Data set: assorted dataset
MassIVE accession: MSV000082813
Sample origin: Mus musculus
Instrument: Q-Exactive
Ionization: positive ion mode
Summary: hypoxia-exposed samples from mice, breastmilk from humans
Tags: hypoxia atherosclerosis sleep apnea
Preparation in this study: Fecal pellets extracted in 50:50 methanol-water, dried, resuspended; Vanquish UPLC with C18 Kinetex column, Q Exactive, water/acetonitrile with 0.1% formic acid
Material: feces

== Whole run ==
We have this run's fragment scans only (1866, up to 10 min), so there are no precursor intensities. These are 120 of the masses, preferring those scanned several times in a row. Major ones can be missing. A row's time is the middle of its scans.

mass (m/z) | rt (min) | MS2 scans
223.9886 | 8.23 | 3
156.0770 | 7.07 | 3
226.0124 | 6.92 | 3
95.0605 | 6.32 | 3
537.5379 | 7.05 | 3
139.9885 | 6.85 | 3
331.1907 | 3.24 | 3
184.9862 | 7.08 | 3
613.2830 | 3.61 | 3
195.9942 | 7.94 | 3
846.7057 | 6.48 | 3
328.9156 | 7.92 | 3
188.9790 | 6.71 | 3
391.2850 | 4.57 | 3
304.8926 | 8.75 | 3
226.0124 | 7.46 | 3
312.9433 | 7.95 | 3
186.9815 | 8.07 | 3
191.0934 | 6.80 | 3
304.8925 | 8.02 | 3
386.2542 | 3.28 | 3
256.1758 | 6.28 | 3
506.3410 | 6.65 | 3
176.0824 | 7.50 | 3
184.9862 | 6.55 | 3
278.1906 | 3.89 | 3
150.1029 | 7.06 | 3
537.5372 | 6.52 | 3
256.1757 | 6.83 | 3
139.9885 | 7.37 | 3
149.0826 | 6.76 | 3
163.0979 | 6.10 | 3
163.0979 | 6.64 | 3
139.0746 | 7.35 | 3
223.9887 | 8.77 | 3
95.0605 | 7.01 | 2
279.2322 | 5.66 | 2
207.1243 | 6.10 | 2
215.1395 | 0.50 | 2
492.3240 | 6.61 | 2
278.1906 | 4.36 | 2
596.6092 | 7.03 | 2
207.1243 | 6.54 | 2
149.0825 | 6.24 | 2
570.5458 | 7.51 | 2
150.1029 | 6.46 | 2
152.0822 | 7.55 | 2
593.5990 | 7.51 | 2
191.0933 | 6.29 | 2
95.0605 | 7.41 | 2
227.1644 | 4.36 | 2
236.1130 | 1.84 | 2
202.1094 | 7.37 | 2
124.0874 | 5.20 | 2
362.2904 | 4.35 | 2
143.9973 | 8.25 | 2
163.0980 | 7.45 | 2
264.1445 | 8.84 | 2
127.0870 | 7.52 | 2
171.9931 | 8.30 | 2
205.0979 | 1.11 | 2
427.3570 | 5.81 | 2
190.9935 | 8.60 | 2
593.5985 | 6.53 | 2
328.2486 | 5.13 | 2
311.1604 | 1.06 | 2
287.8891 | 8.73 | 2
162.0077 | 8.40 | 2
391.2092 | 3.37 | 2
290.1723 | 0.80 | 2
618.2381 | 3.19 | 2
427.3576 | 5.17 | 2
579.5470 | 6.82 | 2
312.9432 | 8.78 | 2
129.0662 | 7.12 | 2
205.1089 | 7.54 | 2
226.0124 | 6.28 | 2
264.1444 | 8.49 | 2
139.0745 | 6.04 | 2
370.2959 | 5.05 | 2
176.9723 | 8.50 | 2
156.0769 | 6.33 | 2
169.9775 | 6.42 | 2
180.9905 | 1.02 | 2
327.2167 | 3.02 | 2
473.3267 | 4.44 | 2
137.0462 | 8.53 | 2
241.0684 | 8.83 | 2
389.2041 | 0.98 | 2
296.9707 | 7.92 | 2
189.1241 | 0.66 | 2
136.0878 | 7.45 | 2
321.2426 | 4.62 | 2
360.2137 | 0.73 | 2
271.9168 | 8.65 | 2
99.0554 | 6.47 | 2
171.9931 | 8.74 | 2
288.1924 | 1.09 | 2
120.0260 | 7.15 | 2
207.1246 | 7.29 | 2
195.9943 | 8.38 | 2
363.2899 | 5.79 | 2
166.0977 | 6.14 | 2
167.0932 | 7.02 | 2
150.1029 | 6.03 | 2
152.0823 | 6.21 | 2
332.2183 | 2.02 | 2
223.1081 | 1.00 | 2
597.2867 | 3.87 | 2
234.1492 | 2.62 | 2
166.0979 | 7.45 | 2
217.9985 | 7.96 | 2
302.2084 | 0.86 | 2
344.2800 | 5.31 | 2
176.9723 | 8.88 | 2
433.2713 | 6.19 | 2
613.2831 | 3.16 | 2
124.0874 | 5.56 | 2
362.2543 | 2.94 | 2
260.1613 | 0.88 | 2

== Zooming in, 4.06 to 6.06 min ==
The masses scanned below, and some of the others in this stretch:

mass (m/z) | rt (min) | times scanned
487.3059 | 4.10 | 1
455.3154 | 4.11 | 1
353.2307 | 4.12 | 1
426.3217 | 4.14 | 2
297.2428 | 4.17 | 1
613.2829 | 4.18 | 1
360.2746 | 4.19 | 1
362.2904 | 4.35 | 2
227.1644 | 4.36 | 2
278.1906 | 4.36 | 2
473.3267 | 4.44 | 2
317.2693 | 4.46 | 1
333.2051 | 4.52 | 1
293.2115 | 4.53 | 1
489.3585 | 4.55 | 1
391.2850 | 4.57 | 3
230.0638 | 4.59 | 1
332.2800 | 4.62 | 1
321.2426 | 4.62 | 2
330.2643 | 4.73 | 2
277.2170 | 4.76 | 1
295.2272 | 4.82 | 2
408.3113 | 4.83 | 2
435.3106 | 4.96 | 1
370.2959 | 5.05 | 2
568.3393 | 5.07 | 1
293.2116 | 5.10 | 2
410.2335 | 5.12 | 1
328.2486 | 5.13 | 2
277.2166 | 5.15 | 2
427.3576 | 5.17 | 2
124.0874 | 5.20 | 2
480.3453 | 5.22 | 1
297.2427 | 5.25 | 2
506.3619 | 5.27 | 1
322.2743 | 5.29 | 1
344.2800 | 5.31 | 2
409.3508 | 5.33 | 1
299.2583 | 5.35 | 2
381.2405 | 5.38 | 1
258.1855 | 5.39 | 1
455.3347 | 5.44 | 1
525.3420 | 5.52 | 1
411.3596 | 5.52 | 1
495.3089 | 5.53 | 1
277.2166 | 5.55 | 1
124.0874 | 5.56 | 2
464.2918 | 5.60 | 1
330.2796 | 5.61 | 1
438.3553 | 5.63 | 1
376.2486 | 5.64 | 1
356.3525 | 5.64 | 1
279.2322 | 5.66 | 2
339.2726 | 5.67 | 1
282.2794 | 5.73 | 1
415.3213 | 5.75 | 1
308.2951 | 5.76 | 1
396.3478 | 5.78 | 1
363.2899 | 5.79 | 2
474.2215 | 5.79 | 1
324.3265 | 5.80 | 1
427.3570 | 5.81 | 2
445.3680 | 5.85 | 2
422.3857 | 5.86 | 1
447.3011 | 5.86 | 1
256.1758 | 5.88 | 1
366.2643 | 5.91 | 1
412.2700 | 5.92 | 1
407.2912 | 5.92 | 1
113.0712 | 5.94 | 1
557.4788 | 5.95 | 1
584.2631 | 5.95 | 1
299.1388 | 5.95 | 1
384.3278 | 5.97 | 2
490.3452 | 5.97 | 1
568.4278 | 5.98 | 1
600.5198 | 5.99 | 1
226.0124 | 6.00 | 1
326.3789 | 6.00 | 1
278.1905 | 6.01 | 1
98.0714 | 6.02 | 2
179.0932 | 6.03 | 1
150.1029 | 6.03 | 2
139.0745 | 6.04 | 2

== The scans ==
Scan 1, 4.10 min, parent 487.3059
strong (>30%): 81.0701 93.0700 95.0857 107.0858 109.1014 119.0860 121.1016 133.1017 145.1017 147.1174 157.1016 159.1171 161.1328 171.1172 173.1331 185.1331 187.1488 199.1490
By mass alone: 161.1328 C12H17+, 159.1171 C12H15+, 133.1017 C10H13+, 119.0860 C9H11+, 107.0858 C8H11+.

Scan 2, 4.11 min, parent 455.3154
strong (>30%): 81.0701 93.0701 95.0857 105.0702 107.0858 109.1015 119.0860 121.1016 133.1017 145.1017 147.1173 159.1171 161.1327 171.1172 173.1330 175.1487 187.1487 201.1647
By mass alone: 173.1330 C13H17+, 161.1327 C12H17+, 119.0860 C9H11+, 107.0858 C8H11+, 95.0857 C7H11+.

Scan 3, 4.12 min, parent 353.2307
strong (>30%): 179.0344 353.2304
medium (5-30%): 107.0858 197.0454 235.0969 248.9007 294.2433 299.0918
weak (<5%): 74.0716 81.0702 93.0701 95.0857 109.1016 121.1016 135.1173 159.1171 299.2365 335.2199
Best ion formula, uncertain: C18H34NaO5+. This scan alone may not settle the call.

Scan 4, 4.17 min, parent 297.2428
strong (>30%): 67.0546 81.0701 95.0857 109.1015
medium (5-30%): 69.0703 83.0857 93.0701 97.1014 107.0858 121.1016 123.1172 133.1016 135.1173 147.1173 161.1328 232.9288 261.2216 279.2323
Precursor loses H2O to 279.2323, 2 H2O to 261.2216. A weak lead: FA 18:1;O2, C18H34O4, [M+H-H2O]+. Estimated probability 0.55.

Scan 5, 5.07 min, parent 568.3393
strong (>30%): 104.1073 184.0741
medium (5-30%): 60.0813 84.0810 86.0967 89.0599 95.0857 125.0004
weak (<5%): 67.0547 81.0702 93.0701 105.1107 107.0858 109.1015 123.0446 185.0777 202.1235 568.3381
A weak lead: LPC 22:6, C30H50NO7P, [M+H]+. Estimated probability 0.54.

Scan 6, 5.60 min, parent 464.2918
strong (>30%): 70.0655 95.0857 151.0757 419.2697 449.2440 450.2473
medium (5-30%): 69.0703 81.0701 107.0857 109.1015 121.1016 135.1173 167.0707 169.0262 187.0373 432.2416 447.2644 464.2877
Precursor loses CH3NO to 419.2697. By mass alone: 135.1173 C10H15+, 109.1015 C8H13+, 95.0857 C7H11+, 81.0701 C6H9+, 70.0655 C4H8N+. Often a marker: 70.0655 (proline immonium); isomers are possible.

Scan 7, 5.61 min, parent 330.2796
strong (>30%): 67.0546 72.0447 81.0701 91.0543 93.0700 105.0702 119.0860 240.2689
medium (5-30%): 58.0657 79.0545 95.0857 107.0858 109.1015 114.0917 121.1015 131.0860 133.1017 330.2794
The ion is C22H36NO+. Estimated probability 0.99.

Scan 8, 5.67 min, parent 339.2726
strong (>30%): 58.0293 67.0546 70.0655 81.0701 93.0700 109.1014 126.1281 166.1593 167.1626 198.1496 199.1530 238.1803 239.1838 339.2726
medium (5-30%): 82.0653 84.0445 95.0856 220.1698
Best ion formula, uncertain: C20H36NO3+. The selected precursor is its M+1 isotope peak. Estimated probability 0.75.

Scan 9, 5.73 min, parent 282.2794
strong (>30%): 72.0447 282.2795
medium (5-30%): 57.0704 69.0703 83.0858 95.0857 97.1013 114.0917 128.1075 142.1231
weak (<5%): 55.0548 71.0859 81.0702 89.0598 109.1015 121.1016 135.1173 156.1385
The ion is C18H36NO+. Estimated probability 1.00. Class: Fatty Acyls.

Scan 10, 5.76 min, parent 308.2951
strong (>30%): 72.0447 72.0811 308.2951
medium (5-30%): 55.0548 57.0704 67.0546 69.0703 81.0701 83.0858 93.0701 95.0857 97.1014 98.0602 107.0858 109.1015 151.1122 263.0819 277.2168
A weak lead: FA 18:2 amide of dimethylamine, C20H37NO, [M+H]+. Estimated probability 0.52.

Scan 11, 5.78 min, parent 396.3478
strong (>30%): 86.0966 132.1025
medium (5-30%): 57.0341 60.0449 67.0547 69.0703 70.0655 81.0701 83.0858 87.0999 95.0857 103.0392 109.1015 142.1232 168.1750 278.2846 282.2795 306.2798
Likely formula C24H45NO3 ([M+H]+, ion C24H46NO3+). Estimated probability 0.89. Class: Carboxylic acids and derivatives.

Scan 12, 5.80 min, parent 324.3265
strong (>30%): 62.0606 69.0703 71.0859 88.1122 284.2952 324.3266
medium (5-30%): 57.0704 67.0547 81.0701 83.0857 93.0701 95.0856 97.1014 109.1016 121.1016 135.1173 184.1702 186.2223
The ion is C21H42NO+. Estimated probability 1.00. Class: Fatty Acyls.

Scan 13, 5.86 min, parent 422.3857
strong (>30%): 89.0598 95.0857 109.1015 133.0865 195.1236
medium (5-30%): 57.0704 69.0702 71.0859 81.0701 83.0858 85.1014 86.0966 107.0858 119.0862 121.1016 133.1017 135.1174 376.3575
Likely formula C23H48O5 ([M+NH4]+, ion C23H52NO5+). This scan alone may not settle the call. Estimated probability 0.72.
Candidates for C23H48O5 [M+NH4]+, with the chance of each:
- 2-[2-[2-(2-pentadecoxyethoxy)ethoxy]ethoxy]ethanol, CCCCCCCCCCCCCCCOCCOCCOCCOCCO 0.34
- other 0.66

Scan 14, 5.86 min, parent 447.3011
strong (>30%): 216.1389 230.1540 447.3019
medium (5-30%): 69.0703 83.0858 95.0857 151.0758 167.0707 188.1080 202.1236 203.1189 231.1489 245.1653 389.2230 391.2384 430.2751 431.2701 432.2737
Precursor loses NH3 to 430.2751, C4H8 to 391.2384. By mass alone: 95.0857 C7H11+, 83.0858 C6H11+, 69.0703 C5H9+. Tentative formulas, best first: C29H39N2O2+, score 0.82. Top candidate: [M+H]+ of C29H38N2O2.

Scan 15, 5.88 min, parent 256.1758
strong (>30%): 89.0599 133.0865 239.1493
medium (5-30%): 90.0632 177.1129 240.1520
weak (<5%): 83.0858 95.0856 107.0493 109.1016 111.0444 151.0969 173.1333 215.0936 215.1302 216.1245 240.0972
Precursor loses NH3 to 239.1493. [M+NH4]+ of C10H22O6, probably pentaethylene glycol, OCCOCCOCCOCCOCCO. Estimated probability 0.89. Class: Organooxygen compounds.
Candidates for C10H22O6 [M+NH4]+, with the chance of each:
- pentaethylene glycol, OCCOCCOCCOCCOCCO 0.89
- other 0.11

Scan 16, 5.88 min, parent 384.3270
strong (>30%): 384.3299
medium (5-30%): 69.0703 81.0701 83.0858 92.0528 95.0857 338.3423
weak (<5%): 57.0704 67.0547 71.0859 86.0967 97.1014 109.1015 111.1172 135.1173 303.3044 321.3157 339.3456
By mass alone: 97.1014 C7H13+, 95.0857 C7H11+, 83.0858 C6H11+, 81.0701 C6H9+, 69.0703 C5H9+.

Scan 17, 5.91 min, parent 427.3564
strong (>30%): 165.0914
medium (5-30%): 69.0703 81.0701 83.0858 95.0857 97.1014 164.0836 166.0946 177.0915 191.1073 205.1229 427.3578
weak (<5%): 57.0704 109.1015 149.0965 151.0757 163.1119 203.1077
Likely formula C29H46O2 ([M+H]+, ion C29H47O2+). Estimated probability 0.84. Class: Prenol lipids.
Candidates for C29H46O2 [M+H]+, with the chance of each:
- CC(C)=CCCC(C)=CCCC(C)CCCC1(C)CCc2c(C)c(O)c(C)c(C)c2O1 0.49
- other 0.51

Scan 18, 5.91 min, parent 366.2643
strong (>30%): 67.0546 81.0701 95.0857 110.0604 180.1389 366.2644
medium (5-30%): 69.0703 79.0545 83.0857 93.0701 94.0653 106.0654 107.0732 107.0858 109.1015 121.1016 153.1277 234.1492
The ion is C21H36NO4+. Estimated probability 1.00.

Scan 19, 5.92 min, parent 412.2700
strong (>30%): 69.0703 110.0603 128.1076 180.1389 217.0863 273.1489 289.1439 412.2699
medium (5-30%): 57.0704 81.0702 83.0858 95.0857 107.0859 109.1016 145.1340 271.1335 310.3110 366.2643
Precursor loses CH2O2 to 366.2643. By mass alone: 128.1076 C7H14NO+, 110.0603 C6H8NO+, 95.0857 C7H11+, 81.0702 C6H9+, 69.0703 C5H9+.

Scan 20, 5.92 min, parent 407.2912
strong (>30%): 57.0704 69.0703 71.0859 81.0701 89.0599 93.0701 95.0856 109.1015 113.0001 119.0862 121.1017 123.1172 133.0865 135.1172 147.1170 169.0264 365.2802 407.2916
Precursor loses C2H2O to 365.2802. Best ion formula, uncertain: C23H39N2O4+. Another ion of the same compound would help confirm this. Estimated probability 0.64.

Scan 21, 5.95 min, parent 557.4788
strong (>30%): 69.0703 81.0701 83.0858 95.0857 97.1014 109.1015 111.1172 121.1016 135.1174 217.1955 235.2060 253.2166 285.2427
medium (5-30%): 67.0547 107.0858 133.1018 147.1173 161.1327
Formula only (level 4): C33H64O6, [M+H]+.

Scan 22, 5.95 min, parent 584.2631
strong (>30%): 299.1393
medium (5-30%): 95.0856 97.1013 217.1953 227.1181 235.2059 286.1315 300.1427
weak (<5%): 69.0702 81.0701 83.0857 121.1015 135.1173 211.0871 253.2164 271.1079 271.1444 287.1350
By mass alone: 97.1013 C7H13+, 95.0856 C7H11+.

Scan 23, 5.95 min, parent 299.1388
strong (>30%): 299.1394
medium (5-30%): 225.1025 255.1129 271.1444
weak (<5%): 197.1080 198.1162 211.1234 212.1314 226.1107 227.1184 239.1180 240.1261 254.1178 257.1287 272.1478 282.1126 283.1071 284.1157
Best ion formula, uncertain: C17H19N2O3+. Estimated probability 0.52.

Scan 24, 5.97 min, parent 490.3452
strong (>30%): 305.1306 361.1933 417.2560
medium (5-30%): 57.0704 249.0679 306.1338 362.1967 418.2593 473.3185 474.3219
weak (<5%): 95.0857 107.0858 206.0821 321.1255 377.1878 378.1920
Precursor loses NH3 to 473.3185. Best ion formula, uncertain: C29H49NO3P+. Estimated probability 0.77. Class: Benzene and substituted derivatives. This scan alone may not settle the call.
Candidates for C29H45O3P [M+NH4]+, with the chance of each:
- bis(2,4-ditert-butylphenyl) methyl phosphite, COP(Oc1ccc(C(C)(C)C)cc1C(C)(C)C)Oc1ccc(C(C)(C)C)cc1C(C)(C)C 0.29
- CC(C)(C)c1ccc(OP(C)(=O)Oc2ccc(C(C)(C)C)cc2C(C)(C)C)c(C(C)(C)C)c1 0.08
- other 0.63

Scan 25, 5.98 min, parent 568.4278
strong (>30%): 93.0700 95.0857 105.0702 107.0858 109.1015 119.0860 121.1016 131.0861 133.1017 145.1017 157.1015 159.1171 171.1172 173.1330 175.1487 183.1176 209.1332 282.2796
By mass alone: 145.1017 C11H13+, 133.1017 C10H13+, 121.1016 C9H13+, 119.0860 C9H11+, 107.0858 C8H11+. Tentative formulas, best first: C36H59NO2P+, score 0.13.

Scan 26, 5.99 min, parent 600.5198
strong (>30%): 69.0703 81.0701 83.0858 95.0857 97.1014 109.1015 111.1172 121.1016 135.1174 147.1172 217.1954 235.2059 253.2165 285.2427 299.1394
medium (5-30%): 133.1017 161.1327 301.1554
Likely formula C35H66O6 ([M+NH4]+, ion C35H70NO6+). Estimated probability 0.84.

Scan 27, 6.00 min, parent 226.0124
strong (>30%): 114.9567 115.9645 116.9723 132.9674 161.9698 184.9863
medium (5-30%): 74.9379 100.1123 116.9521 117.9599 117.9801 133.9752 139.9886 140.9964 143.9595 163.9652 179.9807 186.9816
Likely inorganic or metal-containing ion. Estimated probability 0.80.

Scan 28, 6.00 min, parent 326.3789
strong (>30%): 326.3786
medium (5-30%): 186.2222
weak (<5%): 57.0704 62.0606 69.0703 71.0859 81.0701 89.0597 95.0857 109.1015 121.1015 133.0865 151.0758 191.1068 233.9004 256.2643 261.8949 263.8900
Best ion formula, uncertain: C22H48N+.

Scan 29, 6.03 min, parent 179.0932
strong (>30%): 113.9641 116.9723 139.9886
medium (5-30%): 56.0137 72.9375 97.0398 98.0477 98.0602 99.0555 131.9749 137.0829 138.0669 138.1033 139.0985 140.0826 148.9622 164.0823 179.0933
Precursor loses C2H2O to 137.0829. Best ion formula, uncertain: C8H11N4O+. This spectrum alone may not be enough to confirm it. Much of the strong signal is not assigned to this ion.

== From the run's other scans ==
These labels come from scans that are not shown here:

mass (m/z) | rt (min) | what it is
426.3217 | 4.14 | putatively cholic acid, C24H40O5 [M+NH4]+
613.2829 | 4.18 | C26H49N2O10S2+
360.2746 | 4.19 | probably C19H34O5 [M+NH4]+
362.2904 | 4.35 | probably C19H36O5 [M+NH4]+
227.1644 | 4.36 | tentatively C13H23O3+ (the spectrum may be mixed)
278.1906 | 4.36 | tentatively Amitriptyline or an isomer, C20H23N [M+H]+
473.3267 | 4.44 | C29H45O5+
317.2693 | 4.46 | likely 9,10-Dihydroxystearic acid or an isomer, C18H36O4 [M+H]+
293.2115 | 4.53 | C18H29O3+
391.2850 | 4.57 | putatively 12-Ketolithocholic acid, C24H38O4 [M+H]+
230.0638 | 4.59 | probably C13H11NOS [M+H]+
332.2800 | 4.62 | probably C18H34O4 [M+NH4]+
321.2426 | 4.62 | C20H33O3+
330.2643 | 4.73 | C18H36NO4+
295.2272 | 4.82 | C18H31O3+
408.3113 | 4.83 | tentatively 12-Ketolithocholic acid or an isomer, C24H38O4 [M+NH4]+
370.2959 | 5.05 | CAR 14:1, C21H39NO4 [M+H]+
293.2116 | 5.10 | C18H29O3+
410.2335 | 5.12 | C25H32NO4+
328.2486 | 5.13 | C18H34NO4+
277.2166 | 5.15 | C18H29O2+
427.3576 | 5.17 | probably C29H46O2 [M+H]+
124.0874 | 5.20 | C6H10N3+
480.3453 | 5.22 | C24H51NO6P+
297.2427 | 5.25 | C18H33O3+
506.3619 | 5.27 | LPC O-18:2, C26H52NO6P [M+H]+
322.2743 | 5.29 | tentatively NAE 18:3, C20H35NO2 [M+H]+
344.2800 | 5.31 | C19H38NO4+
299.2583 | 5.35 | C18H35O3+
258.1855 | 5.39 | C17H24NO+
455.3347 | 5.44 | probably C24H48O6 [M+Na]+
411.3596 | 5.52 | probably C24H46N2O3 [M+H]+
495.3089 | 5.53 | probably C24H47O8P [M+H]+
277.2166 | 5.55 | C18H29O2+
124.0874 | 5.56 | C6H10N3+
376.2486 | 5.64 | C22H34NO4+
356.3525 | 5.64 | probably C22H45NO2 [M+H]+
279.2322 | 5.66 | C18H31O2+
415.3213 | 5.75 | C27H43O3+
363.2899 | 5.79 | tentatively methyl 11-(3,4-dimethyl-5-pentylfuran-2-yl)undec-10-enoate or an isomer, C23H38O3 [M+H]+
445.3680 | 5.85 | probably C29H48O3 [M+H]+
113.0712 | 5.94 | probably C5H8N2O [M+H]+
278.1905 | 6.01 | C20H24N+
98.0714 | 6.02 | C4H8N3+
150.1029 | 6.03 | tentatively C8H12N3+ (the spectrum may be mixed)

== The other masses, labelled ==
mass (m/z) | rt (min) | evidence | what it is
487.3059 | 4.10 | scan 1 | no label
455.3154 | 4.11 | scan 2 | no label
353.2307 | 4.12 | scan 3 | tentatively C18H34NaO5+
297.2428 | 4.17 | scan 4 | tentatively FA 18:1;O2, C18H34O4 [M+H-H2O]+
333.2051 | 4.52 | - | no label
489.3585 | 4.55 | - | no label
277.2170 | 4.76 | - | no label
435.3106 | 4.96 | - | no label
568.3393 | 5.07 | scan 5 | tentatively LPC 22:6, C30H50NO7P [M+H]+
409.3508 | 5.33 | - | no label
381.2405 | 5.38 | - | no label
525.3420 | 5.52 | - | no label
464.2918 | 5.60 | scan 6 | no label
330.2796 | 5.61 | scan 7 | C22H36NO+
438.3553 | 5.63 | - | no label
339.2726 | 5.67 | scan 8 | perhaps an isotope peak of C20H36NO3+
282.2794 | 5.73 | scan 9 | C18H36NO+
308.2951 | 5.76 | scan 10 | tentatively FA 18:2 amide of dimethylamine, C20H37NO [M+H]+
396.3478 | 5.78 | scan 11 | probably C24H45NO3 [M+H]+
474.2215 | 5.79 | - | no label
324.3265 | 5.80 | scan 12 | C21H42NO+
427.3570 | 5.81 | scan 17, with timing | probably [M+H-H2O]+ of the molecule that gives 445.3680 (C29H48O3)
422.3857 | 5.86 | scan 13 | probably C23H48O5 [M+NH4]+
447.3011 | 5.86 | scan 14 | no label
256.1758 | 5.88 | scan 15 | likely pentaethylene glycol, C10H22O6 [M+NH4]+, usually a lab contaminant
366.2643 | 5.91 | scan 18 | C21H36NO4+
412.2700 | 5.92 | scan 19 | no label
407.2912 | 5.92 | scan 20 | tentatively C23H39N2O4+
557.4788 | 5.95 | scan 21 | probably C33H64O6 [M+H]+
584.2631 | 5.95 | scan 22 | no label
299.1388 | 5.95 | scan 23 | tentatively C17H19N2O3+
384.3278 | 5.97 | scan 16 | no label
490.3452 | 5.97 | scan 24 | tentatively C29H49NO3P+
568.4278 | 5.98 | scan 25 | no label
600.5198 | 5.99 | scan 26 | probably C35H66O6 [M+NH4]+
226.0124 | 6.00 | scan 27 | probably an inorganic or metal-containing ion
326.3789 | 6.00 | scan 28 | tentatively C22H48N+
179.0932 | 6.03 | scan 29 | tentatively C8H11N4O+ (the spectrum may be mixed)
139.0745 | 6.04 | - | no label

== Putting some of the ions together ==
- At 5.85 min, 2 masses probably come from one molecule, C29H48O3: 445.3680 [M+H]+ and 427.3570 [M+H-H2O]+.